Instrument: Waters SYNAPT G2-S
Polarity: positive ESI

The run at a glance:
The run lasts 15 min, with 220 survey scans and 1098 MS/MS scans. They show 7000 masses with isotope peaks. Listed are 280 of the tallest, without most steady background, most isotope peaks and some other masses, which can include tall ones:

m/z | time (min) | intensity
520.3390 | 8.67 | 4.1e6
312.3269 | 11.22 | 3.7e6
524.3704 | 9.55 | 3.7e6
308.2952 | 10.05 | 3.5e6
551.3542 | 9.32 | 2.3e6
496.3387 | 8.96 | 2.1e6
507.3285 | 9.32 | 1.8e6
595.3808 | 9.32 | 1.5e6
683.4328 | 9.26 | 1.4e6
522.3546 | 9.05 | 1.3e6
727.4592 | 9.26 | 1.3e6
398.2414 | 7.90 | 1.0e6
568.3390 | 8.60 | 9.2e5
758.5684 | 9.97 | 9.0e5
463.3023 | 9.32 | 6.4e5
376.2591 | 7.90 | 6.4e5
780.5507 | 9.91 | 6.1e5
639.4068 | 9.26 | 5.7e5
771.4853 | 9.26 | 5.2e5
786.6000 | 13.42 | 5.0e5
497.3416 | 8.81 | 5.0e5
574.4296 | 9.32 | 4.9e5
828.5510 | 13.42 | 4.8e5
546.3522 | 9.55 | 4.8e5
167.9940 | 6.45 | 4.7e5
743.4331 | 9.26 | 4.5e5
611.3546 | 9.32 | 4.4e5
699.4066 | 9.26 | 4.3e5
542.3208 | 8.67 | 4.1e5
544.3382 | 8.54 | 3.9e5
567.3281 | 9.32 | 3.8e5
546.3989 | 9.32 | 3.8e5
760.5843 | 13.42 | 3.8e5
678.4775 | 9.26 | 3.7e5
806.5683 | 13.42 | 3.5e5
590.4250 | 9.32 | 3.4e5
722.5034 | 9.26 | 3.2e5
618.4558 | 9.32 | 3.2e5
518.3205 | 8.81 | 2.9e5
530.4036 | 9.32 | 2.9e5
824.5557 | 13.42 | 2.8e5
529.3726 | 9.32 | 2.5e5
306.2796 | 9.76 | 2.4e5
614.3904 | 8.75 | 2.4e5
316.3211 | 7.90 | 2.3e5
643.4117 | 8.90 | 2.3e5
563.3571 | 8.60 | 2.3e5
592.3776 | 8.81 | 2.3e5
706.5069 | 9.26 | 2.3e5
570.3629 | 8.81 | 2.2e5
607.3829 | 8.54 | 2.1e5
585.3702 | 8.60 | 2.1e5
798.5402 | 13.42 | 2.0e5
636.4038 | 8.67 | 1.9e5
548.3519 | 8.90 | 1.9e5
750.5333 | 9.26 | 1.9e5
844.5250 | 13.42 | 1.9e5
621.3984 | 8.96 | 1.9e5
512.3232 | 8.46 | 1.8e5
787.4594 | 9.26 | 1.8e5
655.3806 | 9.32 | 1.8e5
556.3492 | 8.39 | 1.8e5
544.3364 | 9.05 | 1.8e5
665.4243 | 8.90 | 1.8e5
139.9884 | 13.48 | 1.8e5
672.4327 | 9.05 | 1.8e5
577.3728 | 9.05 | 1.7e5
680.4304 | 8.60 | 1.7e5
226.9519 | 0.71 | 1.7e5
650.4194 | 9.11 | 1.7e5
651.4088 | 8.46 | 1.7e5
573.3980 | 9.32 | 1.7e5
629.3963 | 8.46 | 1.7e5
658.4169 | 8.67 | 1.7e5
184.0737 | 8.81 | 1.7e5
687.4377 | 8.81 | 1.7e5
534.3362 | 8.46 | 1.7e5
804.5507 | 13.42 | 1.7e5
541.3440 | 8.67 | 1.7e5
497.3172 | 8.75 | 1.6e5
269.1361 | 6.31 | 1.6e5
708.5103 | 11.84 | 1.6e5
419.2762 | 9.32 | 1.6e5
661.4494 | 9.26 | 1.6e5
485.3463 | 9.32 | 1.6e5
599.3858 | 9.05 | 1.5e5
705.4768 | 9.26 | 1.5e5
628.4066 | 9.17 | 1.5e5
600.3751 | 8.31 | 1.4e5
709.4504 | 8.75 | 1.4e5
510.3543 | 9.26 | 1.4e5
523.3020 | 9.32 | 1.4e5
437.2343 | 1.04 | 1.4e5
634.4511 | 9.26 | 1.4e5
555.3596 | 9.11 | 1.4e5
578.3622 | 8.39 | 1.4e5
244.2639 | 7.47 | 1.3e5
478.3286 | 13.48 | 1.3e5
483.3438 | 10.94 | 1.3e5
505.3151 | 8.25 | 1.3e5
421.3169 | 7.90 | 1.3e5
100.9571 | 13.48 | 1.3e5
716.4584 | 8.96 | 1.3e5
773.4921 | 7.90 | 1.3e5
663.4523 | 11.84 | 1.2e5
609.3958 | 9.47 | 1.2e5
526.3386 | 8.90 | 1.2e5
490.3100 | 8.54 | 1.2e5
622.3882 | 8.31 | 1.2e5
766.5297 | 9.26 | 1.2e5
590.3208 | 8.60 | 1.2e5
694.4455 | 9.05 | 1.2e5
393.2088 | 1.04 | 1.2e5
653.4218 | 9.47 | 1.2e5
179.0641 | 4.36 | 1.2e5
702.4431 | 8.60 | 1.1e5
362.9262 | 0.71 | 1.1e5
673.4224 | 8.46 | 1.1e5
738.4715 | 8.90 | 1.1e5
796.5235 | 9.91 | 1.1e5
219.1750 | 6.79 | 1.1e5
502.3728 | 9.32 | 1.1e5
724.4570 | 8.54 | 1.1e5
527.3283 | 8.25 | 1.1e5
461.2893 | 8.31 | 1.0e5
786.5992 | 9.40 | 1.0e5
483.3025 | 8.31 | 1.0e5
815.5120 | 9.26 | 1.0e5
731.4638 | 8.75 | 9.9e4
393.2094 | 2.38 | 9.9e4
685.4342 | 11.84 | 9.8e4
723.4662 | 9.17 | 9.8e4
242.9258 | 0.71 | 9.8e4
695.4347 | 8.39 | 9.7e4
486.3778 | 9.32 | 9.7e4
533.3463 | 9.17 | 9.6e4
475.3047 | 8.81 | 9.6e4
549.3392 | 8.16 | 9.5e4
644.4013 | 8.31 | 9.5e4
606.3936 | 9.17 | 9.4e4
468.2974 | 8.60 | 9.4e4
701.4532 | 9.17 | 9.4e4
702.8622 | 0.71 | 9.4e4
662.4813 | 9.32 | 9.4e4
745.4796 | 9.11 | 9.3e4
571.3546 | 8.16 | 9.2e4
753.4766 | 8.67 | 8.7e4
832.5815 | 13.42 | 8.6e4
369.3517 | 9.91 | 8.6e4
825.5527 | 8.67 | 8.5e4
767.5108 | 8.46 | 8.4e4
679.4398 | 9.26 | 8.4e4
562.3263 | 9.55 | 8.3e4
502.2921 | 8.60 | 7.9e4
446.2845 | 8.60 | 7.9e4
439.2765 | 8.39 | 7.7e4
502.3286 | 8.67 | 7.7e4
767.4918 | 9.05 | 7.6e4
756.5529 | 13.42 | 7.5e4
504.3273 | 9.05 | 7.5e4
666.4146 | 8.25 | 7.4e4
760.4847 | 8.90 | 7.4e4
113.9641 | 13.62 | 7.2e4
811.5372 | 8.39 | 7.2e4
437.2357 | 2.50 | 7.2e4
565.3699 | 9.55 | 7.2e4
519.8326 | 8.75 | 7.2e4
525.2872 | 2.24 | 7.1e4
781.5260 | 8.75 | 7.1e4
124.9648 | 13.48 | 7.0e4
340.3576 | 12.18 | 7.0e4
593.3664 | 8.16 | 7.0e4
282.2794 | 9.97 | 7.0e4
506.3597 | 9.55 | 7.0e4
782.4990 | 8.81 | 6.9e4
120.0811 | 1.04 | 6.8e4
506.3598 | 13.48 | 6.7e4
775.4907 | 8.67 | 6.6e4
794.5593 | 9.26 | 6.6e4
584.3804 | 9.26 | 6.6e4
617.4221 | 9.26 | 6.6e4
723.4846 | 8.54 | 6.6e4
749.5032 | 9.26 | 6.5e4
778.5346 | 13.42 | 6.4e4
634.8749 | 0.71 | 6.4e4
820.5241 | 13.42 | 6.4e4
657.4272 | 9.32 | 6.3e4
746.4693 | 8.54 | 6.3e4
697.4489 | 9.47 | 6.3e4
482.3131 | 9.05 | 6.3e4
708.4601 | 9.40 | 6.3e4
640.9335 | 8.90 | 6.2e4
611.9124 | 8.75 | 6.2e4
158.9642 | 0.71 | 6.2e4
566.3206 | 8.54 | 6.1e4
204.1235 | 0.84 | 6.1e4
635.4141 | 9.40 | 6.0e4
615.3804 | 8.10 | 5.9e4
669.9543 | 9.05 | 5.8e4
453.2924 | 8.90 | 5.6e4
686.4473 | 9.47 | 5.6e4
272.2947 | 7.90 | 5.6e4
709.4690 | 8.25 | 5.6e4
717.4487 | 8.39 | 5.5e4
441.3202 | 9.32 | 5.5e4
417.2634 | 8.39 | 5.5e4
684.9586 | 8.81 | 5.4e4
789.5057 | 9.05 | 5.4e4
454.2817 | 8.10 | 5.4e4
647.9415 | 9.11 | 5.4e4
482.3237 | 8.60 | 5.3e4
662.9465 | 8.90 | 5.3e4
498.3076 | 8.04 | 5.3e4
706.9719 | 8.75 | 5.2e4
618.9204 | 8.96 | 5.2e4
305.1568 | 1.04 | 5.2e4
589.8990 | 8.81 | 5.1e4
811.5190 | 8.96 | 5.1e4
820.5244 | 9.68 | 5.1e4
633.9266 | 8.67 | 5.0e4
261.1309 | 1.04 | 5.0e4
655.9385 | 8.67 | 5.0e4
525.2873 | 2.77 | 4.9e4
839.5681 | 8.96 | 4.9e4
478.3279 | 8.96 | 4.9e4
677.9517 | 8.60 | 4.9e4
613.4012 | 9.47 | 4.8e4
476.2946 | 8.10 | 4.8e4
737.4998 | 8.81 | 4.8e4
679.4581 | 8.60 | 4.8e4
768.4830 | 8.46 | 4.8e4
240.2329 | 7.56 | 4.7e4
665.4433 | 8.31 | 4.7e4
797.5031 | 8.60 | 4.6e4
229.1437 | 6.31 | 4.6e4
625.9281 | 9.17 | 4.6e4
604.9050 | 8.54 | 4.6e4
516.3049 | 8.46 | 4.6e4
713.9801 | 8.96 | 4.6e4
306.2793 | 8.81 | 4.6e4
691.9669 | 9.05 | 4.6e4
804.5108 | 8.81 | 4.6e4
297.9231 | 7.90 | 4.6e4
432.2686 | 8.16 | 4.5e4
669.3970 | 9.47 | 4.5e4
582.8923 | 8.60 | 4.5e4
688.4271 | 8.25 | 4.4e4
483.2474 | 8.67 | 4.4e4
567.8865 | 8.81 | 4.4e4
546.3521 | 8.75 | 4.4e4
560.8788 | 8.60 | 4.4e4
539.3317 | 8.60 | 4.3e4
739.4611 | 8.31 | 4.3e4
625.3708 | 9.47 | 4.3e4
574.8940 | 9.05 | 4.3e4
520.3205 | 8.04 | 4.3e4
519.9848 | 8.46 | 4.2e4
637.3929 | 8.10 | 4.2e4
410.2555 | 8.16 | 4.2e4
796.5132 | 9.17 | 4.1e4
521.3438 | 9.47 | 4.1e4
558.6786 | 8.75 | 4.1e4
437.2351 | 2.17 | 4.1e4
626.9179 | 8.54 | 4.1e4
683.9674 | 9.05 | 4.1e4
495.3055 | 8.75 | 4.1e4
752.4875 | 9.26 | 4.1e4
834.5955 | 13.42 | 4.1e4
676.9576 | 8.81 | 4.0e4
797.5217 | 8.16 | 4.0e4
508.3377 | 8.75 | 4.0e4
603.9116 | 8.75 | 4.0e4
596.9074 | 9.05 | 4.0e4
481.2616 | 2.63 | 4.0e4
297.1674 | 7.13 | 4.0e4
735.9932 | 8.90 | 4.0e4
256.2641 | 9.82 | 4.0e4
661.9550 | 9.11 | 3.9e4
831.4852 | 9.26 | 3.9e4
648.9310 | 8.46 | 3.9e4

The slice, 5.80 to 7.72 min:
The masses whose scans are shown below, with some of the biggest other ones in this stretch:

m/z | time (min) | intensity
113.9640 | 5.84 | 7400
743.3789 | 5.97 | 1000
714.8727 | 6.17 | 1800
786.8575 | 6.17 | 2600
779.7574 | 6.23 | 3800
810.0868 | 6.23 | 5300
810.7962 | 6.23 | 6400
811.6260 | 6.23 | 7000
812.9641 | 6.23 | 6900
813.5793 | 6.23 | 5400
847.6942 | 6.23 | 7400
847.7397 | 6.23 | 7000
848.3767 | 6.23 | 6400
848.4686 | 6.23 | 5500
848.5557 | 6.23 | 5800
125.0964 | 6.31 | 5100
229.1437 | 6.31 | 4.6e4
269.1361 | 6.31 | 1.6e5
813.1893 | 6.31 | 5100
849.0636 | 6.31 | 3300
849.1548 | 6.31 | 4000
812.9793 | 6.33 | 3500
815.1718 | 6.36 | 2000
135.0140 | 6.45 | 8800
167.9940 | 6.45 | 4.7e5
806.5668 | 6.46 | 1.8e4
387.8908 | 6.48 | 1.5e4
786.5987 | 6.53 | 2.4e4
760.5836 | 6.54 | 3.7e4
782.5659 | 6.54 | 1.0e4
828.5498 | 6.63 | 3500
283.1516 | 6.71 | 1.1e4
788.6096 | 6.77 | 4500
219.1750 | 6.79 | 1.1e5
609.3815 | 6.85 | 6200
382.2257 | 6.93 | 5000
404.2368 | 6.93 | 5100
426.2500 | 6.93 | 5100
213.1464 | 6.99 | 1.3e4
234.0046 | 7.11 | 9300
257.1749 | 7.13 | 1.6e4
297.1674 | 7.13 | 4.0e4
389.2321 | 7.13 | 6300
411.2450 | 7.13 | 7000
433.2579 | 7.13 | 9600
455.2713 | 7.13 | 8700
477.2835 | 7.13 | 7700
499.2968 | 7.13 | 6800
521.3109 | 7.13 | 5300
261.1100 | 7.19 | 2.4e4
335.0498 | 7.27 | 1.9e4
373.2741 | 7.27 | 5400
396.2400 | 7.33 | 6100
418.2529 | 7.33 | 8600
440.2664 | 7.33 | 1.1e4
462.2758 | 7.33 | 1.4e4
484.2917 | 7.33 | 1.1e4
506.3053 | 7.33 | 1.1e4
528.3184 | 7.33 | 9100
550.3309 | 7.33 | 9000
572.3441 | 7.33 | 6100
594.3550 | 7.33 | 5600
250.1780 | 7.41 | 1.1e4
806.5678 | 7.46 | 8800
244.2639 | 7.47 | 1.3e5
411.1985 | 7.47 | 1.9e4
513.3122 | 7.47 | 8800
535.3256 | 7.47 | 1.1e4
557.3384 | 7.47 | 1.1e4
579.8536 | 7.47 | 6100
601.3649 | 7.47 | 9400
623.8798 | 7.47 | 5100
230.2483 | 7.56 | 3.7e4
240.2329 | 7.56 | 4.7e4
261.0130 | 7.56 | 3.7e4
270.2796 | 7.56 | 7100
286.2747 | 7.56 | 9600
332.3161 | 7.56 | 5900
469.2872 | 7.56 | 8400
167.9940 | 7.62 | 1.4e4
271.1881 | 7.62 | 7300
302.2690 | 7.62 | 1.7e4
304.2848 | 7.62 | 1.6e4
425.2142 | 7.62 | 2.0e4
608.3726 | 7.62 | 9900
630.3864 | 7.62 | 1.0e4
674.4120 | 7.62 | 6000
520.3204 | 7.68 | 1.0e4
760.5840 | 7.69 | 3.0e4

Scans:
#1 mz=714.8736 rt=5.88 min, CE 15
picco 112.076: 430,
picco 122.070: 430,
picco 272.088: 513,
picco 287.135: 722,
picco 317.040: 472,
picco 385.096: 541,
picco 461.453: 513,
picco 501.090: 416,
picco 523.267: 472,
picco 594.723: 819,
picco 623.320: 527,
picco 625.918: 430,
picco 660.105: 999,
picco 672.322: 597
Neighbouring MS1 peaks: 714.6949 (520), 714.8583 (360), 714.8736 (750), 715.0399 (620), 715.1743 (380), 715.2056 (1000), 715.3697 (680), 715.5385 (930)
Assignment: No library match. No formula scored well. The spectrum may be mixed.

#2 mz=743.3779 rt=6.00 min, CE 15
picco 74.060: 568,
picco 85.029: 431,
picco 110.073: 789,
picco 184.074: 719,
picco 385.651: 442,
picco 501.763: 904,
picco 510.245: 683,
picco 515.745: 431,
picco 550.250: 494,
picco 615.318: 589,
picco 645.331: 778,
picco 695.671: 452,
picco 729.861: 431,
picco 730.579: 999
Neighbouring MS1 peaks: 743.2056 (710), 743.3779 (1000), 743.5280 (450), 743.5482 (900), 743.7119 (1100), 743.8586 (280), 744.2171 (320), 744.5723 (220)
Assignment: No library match. No formula scored well. The spectrum may be mixed.

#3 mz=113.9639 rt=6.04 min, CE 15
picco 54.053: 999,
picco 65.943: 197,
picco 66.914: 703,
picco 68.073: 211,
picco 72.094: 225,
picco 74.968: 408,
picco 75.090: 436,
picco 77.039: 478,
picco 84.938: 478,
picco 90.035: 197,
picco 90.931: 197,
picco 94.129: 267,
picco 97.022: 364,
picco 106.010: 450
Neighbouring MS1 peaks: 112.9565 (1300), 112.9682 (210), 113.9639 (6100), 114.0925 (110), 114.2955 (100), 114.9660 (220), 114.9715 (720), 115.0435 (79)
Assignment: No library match. No formula scored well.

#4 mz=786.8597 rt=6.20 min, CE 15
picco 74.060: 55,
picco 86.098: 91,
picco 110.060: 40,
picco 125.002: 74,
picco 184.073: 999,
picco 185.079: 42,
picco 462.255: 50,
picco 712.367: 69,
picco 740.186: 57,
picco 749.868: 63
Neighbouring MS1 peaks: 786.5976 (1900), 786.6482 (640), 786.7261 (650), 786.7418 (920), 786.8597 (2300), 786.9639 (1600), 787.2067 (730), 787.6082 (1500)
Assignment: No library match. No formula scored well. The spectrum may be mixed.

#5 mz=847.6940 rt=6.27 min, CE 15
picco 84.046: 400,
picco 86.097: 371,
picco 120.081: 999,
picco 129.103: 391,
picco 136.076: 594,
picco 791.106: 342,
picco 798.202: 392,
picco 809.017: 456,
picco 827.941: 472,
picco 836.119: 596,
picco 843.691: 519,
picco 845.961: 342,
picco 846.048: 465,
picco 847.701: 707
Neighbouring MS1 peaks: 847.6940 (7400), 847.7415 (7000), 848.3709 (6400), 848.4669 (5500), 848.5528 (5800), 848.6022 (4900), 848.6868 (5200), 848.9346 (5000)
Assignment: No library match. No formula scored well. The spectrum may be mixed.

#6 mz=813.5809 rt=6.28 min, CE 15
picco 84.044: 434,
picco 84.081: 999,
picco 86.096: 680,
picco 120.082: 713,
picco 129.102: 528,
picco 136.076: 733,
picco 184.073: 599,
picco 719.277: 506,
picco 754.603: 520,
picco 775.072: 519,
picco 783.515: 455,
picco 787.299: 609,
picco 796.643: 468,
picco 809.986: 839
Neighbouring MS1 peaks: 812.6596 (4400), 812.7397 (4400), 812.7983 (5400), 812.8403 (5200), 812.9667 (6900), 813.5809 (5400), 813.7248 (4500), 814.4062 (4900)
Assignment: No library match. No formula scored well. The spectrum may be mixed.

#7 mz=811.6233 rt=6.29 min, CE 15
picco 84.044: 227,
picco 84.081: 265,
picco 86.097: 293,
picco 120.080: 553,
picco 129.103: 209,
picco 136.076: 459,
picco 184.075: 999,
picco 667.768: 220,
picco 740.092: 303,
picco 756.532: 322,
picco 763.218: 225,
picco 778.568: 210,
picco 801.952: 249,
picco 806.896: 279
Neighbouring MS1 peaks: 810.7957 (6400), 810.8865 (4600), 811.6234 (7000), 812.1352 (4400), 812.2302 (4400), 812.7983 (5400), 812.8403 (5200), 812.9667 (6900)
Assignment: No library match. No formula scored well. The spectrum may be mixed.

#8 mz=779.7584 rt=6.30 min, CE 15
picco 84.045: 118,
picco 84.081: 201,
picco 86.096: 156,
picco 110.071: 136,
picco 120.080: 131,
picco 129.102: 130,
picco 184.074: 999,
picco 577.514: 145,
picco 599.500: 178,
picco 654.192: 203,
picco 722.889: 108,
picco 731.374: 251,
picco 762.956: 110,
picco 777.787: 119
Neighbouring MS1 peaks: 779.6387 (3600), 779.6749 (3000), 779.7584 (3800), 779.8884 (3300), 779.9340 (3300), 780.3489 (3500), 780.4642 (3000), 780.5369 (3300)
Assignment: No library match. No formula scored well. The spectrum may be mixed.

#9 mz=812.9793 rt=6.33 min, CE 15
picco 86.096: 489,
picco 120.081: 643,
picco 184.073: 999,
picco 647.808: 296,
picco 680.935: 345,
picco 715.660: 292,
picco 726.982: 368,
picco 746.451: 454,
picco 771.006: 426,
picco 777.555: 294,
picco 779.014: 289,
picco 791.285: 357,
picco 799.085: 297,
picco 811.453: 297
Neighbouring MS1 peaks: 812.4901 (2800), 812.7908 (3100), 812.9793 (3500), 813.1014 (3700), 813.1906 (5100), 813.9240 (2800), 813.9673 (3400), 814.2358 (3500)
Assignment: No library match. No formula scored well. Precursor loses C3H2O3 to 726.982. The spectrum may be mixed.

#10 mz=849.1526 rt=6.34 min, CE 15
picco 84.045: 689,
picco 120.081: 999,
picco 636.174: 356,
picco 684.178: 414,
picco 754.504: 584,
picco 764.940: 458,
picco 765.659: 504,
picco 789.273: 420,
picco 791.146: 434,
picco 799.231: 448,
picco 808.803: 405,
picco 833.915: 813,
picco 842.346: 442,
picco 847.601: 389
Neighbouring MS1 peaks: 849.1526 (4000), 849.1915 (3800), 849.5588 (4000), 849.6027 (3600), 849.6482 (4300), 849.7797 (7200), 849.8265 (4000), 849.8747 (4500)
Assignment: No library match. No formula scored well. The spectrum may be mixed.

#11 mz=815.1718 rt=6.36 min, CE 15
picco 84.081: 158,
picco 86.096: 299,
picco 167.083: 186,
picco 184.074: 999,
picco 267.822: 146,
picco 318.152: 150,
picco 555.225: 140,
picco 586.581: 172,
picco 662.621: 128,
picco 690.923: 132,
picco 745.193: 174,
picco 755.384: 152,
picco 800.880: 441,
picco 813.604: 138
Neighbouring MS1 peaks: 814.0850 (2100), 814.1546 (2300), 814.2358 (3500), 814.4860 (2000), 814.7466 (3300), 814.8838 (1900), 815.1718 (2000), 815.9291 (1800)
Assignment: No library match. No formula scored well. The spectrum may be mixed.

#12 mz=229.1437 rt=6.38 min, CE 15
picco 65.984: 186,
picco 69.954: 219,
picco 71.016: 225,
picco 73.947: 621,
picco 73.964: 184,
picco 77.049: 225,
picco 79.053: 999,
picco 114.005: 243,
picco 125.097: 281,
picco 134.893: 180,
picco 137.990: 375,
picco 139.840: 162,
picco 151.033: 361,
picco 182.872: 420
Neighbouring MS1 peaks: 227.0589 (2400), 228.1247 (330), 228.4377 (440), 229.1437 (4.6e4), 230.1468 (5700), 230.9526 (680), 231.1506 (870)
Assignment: Tentative composition C12H21O4+. This scan alone may not settle the call. Much of the strong signal is not assigned to this ion.

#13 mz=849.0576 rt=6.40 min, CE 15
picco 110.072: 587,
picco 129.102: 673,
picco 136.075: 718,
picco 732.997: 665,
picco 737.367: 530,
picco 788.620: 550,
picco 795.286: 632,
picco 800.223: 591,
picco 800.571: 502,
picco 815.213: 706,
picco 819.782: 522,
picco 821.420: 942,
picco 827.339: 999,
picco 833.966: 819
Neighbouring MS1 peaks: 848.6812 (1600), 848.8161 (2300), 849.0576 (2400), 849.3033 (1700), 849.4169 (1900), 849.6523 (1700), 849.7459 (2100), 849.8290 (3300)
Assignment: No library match. No formula scored well. The spectrum may be mixed.

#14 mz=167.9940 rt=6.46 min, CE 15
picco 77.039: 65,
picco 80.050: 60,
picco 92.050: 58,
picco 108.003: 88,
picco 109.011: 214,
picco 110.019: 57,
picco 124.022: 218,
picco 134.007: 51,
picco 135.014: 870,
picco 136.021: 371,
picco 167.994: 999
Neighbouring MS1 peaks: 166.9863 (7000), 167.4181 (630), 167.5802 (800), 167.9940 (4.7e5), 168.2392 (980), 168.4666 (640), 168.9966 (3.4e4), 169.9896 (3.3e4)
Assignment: Neutral formula C7H5NS2 ([M+H]+); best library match 2-Mercaptobenzothiazole, SMILES Sc1nc2ccccc2s1.
Fragment ions:
  77.039 C6H5+ phenyl
  92.050 C6H6N+ (CS2 lost)
  108.003 C6H4S+•
  109.011 C6H5S+ (CHNS lost)
  124.022 C6H6NS+ (CS lost)
  134.007 C7H4NS+ (H2S lost)
  135.014 C7H5NS+•
  136.021 C7H6NS+ (S lost)
  167.994 precursor

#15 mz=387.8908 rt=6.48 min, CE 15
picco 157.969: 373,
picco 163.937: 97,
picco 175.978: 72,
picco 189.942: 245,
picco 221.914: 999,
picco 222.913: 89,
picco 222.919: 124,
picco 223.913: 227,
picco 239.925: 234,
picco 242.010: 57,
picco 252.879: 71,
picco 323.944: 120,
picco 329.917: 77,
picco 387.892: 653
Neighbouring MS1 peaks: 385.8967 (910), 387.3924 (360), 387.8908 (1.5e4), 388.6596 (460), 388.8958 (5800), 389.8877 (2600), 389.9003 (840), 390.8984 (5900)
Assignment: Likely inorganic or metal-containing ion.

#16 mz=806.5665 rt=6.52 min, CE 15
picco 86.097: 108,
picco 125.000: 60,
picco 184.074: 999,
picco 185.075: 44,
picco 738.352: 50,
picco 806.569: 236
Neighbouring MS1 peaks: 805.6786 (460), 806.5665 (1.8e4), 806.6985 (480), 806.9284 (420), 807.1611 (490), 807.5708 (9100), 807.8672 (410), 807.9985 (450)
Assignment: PC 38:6, C46H80NO8P, [M+H]+; phosphatidylcholine by its class-specific fragments. Only the total of carbons and double bonds is known.
Fragment ions:
  86.097 C5H12N+
  125.000 C2H6O4P+
  184.074 C5H15NO4P+
  806.569 precursor

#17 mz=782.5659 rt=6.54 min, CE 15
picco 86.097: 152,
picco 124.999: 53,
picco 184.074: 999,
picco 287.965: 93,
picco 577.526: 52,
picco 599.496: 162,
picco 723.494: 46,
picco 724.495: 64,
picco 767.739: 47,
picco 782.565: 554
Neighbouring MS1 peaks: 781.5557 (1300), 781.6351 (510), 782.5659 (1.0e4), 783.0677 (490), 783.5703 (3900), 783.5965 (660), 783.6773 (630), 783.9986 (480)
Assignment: Composition C42H82NNaO8P+; not identified further. This ion alone may not settle the call.
Fragment ions:
  86.097 C5H12N+
  723.494 C39H73NaO8P+ (C3H9N lost)
  724.495 C38H72NNaO8P+ (C4H10 lost)
  782.565 precursor

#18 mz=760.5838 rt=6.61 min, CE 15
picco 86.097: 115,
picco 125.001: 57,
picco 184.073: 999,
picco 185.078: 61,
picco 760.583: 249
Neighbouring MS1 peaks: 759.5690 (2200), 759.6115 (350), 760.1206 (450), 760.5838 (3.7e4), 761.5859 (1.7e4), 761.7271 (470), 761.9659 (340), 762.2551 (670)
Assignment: PC 34:1, C42H82NO8P, [M+H]+; phosphatidylcholine by its class-specific fragments.
Fragment ions:
  86.097 C5H12N+
  125.001 C2H6O4P+
  184.073 C5H15NO4P+
  760.583 precursor

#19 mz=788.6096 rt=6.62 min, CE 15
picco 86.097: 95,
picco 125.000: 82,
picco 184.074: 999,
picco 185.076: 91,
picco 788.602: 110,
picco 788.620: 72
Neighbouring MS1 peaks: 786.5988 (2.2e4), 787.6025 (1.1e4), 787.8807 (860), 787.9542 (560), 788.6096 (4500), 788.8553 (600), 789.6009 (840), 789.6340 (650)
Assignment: [M+H]+ of PC 36:1, C44H86NO8P.
Fragment ions:
  86.097 C5H12N+
  125.000 C2H6O4P+
  184.074 C5H15NO4P+
  788.620 precursor

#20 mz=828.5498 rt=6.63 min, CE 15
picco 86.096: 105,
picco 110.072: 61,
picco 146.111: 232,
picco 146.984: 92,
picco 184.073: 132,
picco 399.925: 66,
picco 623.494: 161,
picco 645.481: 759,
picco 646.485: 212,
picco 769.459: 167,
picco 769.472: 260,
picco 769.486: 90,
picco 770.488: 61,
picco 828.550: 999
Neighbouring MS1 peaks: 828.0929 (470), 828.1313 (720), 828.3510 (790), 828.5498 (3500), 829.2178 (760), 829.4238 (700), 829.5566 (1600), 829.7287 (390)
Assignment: Ion C46H80NNaO8P+, likely [M+Na]+ of C46H80NO8P; structure open. Class: Glycerophospholipids. The spectrum may be mixed.
Fragment ions:
  86.096 C5H12N+
  146.984 C4H4O4P+
  828.550 precursor

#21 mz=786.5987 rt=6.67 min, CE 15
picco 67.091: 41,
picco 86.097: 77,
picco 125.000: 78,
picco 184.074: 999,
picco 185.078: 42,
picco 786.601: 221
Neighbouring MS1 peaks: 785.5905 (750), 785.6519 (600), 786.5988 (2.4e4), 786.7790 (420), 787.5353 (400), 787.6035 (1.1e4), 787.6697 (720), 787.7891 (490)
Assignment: Lipid: PC 36:2 (C44H84NO8P, [M+H]+). Sum composition; the individual chains are not resolved.
Fragment ions:
  86.097 C5H12N+
  125.000 C2H6O4P+
  184.074 C5H15NO4P+
  786.601 precursor

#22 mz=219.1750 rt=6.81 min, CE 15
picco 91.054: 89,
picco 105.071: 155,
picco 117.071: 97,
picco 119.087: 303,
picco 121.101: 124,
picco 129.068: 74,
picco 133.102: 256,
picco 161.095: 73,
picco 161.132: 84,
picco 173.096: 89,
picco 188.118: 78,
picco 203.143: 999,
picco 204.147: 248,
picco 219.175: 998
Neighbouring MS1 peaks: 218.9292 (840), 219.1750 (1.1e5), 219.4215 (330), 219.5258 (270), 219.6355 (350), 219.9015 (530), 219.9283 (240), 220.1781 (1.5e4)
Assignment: Tentatively 3,5-Di-tert-butyl-4-hydroxybenzyl alcohol, CC(C)(C)c1cc(CO)cc(C(C)(C)C)c1O (C15H24O2, [M+H-H2O]+). Class: Benzene and substituted derivatives.
Structure candidates for C15H24O2 [M+H-H2O]+, most likely first:
  0.62 3,5-Di-tert-butyl-4-hydroxybenzyl alcohol, CC(C)(C)c1cc(CO)cc(C(C)(C)C)c1O
  0.03 2,6-di-tert-butyl-4-methoxyphenol, COc1cc(C(C)(C)C)c(O)c(C(C)(C)C)c1
  0.35 not listed
Fragment ions:
  91.054 C7H7+
  105.071 C8H9+
  117.071 C9H9+
  121.101 C9H13+ (C6H10O lost)
  133.102 C10H13+ (C5H10O lost)
  161.095 C11H13O+ (C4H10 lost)
  161.132 C12H17+ (C3H6O lost)
  203.143 C14H19O+ (CH4 lost)
  219.175 precursor

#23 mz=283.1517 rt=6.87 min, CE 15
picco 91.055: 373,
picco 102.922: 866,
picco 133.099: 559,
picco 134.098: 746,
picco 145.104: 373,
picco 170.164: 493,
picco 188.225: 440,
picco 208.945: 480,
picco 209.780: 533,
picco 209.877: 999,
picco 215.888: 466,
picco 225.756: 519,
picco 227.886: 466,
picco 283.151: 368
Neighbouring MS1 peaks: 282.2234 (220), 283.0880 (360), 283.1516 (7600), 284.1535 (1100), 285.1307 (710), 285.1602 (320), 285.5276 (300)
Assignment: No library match. No formula scored well.

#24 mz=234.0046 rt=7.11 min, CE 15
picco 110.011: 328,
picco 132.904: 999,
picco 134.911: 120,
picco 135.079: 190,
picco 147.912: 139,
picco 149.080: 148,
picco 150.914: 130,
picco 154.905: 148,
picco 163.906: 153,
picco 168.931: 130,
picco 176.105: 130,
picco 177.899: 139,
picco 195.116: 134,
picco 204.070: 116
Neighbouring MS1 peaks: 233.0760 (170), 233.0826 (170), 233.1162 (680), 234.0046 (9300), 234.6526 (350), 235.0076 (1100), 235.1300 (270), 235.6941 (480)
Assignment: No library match. No formula scored well.

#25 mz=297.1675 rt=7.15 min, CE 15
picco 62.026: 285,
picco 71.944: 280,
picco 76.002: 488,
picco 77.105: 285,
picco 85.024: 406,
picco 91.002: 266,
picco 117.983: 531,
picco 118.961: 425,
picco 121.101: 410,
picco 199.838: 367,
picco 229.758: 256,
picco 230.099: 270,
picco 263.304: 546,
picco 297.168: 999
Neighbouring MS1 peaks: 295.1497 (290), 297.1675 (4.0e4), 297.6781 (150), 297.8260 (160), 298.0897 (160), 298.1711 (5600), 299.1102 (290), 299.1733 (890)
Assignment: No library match. No formula scored well.

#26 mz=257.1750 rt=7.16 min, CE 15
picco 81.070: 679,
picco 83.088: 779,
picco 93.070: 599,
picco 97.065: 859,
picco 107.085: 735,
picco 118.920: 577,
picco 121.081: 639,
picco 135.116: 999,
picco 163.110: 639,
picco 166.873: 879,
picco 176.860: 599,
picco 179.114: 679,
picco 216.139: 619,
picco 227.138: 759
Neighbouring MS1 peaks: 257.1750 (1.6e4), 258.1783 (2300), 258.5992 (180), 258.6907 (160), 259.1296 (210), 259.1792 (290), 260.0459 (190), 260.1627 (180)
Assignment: Composition C14H25O4+; not identified further. This scan alone may not settle the call. Much of the strong signal is not assigned to this ion.

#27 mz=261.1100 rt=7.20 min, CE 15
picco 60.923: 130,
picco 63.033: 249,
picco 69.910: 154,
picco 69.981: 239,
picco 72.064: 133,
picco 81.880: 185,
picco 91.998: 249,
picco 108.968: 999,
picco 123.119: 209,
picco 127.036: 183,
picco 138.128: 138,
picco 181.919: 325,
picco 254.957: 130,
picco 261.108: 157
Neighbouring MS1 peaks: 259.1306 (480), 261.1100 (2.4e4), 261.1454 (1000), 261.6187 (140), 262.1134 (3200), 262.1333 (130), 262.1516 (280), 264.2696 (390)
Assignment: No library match. No formula scored well.

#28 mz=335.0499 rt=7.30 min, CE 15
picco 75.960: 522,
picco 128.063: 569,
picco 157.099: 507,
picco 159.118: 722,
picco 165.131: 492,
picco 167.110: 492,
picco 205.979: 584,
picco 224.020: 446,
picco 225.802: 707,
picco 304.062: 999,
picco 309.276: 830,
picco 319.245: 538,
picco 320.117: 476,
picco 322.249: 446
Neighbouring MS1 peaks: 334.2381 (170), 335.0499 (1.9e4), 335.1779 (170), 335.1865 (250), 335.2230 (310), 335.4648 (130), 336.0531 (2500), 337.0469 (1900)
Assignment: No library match. No formula scored well.

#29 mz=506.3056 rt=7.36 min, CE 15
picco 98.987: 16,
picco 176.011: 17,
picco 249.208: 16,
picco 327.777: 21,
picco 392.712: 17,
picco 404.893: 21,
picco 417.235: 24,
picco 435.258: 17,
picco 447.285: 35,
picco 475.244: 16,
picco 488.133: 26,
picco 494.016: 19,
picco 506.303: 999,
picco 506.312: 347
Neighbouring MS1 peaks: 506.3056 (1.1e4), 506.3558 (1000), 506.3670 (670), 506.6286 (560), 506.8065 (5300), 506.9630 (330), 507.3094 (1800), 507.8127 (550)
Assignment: Likely multiply charged ion. This ion alone may not settle the call.

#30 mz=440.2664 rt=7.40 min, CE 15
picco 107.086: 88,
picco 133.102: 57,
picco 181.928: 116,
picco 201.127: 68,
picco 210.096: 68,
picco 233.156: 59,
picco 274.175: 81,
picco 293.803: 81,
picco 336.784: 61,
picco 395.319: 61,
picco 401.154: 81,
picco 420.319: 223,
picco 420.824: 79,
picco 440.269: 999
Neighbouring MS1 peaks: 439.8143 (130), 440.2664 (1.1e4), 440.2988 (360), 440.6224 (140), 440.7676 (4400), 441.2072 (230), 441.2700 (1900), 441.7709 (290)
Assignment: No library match. No formula scored well.

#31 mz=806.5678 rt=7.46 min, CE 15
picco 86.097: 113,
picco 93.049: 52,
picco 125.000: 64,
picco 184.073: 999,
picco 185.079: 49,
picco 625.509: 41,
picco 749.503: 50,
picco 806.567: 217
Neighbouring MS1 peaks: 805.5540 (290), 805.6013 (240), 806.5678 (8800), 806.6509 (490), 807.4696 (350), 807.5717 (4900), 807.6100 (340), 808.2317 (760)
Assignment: Fragments are those of a phosphatidylcholine. Mass fits PC 38:6, C46H80NO8P, as [M+H]+. Only the total of carbons and double bonds is known.
Fragment ions:
  86.097 C5H12N+
  125.000 C2H6O4P+
  184.073 C5H15NO4P+
  806.567 precursor

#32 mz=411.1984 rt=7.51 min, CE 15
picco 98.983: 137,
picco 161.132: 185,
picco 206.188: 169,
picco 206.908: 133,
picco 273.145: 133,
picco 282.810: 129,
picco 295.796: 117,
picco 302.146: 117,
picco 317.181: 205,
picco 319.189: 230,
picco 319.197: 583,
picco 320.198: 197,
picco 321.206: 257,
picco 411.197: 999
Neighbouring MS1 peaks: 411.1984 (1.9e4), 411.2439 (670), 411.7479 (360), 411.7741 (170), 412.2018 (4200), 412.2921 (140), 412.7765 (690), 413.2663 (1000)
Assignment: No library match. No formula scored well.

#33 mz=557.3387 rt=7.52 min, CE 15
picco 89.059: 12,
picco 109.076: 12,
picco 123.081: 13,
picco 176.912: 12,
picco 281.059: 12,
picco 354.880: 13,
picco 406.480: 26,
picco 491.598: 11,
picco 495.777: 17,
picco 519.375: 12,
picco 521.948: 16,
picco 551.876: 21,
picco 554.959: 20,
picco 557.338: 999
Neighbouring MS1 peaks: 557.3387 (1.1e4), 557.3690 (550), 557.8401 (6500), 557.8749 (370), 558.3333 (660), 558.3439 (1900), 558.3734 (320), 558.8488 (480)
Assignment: Likely multiply charged ion. This ion alone may not settle the call.

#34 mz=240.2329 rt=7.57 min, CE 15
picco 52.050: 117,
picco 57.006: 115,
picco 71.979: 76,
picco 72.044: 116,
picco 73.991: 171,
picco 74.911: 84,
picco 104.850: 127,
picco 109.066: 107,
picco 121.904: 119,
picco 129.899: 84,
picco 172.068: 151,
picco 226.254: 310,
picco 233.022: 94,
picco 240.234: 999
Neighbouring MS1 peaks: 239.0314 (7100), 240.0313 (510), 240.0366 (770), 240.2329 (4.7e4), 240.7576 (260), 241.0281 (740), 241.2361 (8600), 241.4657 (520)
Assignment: Tentative composition C15H30NO+. Possibly formed in the source.

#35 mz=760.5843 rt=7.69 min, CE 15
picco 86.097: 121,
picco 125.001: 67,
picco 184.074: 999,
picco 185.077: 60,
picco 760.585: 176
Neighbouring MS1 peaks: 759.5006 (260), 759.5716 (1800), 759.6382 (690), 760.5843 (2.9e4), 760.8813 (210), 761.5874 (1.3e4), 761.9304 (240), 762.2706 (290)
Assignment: PC 34:1, C42H82NO8P, [M+H]+; phosphatidylcholine by its class-specific fragments. Sum composition; the individual chains are not resolved.
Fragment ions:
  86.097 C5H12N+
  125.001 C2H6O4P+
  184.074 C5H15NO4P+
  760.585 precursor

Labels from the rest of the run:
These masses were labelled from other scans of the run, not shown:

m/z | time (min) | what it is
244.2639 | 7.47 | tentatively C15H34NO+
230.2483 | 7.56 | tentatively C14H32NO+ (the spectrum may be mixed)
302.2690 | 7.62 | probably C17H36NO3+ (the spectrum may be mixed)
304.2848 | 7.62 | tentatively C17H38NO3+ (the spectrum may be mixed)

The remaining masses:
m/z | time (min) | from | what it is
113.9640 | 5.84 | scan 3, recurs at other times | not assigned (perhaps background, or a peak's tail)
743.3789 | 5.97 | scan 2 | not assigned
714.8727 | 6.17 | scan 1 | not assigned
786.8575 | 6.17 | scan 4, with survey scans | probably an isotope peak of 786.5231
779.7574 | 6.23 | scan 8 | not assigned
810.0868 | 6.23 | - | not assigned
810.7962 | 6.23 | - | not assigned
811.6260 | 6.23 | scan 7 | not assigned
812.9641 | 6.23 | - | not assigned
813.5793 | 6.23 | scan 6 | not assigned
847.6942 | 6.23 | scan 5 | not assigned
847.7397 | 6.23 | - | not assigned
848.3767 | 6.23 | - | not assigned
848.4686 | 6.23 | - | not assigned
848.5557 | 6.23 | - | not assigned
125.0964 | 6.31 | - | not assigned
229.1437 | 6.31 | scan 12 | tentatively C12H21O4+ (the spectrum may be mixed)
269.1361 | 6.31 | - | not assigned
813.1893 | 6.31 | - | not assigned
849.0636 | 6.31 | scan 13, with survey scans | probably an isotope peak of 848.5557
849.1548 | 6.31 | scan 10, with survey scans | probably an isotope peak of 848.8108
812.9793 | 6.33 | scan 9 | not assigned
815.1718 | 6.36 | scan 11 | not assigned
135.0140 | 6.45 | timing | probably an in-source fragment of the molecule that gives 167.9940 (putatively 2-Mercaptobenzothiazole), usually a lab contaminant
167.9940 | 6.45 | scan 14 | putatively 2-Mercaptobenzothiazole, C7H5NS2 [M+H]+, usually a lab contaminant
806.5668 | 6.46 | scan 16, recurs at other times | PC 38:6, C46H80NO8P [M+H]+ (perhaps background, or a peak's tail)
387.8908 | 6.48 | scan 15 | probably an inorganic or metal-containing ion
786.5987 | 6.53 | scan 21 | PC 36:2, C44H84NO8P [M+H]+
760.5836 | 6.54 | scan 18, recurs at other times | PC 34:1, C42H82NO8P [M+H]+ (perhaps background, or a peak's tail)
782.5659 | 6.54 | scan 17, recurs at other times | probably C42H82NNaO8P+ (perhaps background, or a peak's tail)
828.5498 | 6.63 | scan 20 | probably C46H80NO8P [M+Na]+ (the spectrum may be mixed)
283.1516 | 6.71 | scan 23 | not assigned
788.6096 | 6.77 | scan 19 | PC 36:1, C44H86NO8P [M+H]+
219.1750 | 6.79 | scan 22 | tentatively 3,5-Di-tert-butyl-4-hydroxybenzyl alcohol, C15H24O2 [M+H-H2O]+, usually a lab contaminant
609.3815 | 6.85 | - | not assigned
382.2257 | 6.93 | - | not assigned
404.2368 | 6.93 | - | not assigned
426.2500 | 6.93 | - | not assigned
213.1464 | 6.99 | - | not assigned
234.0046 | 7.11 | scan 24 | not assigned
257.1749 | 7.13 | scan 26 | probably C14H25O4+ (the spectrum may be mixed)
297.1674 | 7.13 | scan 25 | not assigned
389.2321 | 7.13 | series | likely a PEG-type polymer or detergent, one of a series 44.026 Da apart in neutral mass
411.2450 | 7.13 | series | likely a PEG-type polymer or detergent, one of a series 44.026 Da apart in neutral mass
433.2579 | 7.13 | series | likely a PEG-type polymer or detergent, one of a series 44.026 Da apart in neutral mass
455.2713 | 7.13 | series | likely a PEG-type polymer or detergent, one of a series 44.026 Da apart in neutral mass
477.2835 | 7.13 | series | likely a PEG-type polymer or detergent, one of a series 44.026 Da apart in neutral mass
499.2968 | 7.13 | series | likely a PEG-type polymer or detergent, one of a series 44.026 Da apart in neutral mass
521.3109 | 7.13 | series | likely a PEG-type polymer or detergent, one of a series 44.026 Da apart in neutral mass
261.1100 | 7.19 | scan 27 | not assigned
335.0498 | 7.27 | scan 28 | not assigned
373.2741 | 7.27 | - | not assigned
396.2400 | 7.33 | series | likely a PEG-type polymer or detergent, one of a series 44.026 Da apart in neutral mass
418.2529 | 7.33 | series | likely a PEG-type polymer or detergent, one of a series 44.026 Da apart in neutral mass
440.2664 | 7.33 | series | likely a PEG-type polymer or detergent, one of a series 44.026 Da apart in neutral mass
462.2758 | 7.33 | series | likely a PEG-type polymer or detergent, one of a series 44.026 Da apart in neutral mass
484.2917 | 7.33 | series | likely a PEG-type polymer or detergent, one of a series 44.026 Da apart in neutral mass
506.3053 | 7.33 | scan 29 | probably a multiply charged ion, in a PEG-type series, so probably a contaminant
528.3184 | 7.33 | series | likely a PEG-type polymer or detergent, one of a series 44.026 Da apart in neutral mass
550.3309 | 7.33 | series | likely a PEG-type polymer or detergent, one of a series 44.026 Da apart in neutral mass
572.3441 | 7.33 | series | likely a PEG-type polymer or detergent, one of a series 44.026 Da apart in neutral mass
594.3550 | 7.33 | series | likely a PEG-type polymer or detergent, one of a series 44.026 Da apart in neutral mass
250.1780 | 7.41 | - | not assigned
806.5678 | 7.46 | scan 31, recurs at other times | PC 38:6, C46H80NO8P [M+H]+ (perhaps background, or a peak's tail)
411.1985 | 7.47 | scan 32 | not assigned
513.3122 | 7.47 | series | likely a PEG-type polymer or detergent, one of a series 44.026 Da apart in neutral mass
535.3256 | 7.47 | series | likely a PEG-type polymer or detergent, one of a series 44.026 Da apart in neutral mass
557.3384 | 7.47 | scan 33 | probably a multiply charged ion, in a PEG-type series, so probably a contaminant
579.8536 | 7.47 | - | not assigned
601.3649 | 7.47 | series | likely a PEG-type polymer or detergent, one of a series 44.026 Da apart in neutral mass
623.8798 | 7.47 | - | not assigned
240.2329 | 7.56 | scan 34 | tentatively C15H30NO+
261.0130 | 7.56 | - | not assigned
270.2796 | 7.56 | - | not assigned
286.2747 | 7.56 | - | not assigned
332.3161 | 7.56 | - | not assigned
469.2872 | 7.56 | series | likely a PEG-type polymer or detergent, one of a series 44.026 Da apart in neutral mass
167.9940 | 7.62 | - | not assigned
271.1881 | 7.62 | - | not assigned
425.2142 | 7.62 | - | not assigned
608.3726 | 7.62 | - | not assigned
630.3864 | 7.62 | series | likely a PEG-type polymer or detergent, one of a series 44.026 Da apart in neutral mass
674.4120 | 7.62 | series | likely a PEG-type polymer or detergent, one of a series 44.026 Da apart in neutral mass
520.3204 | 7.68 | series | likely a PEG-type polymer or detergent, one of a series 44.026 Da apart in neutral mass
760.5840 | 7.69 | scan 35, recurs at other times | PC 34:1, C42H82NO8P [M+H]+ (perhaps background, or a peak's tail)

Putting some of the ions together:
- At 6.45 min, 2 masses probably come from one molecule, putatively 2-Mercaptobenzothiazole (C7H5NS2), usually a lab contaminant: 167.9940 [M+H]+ and 135.0140 fragment.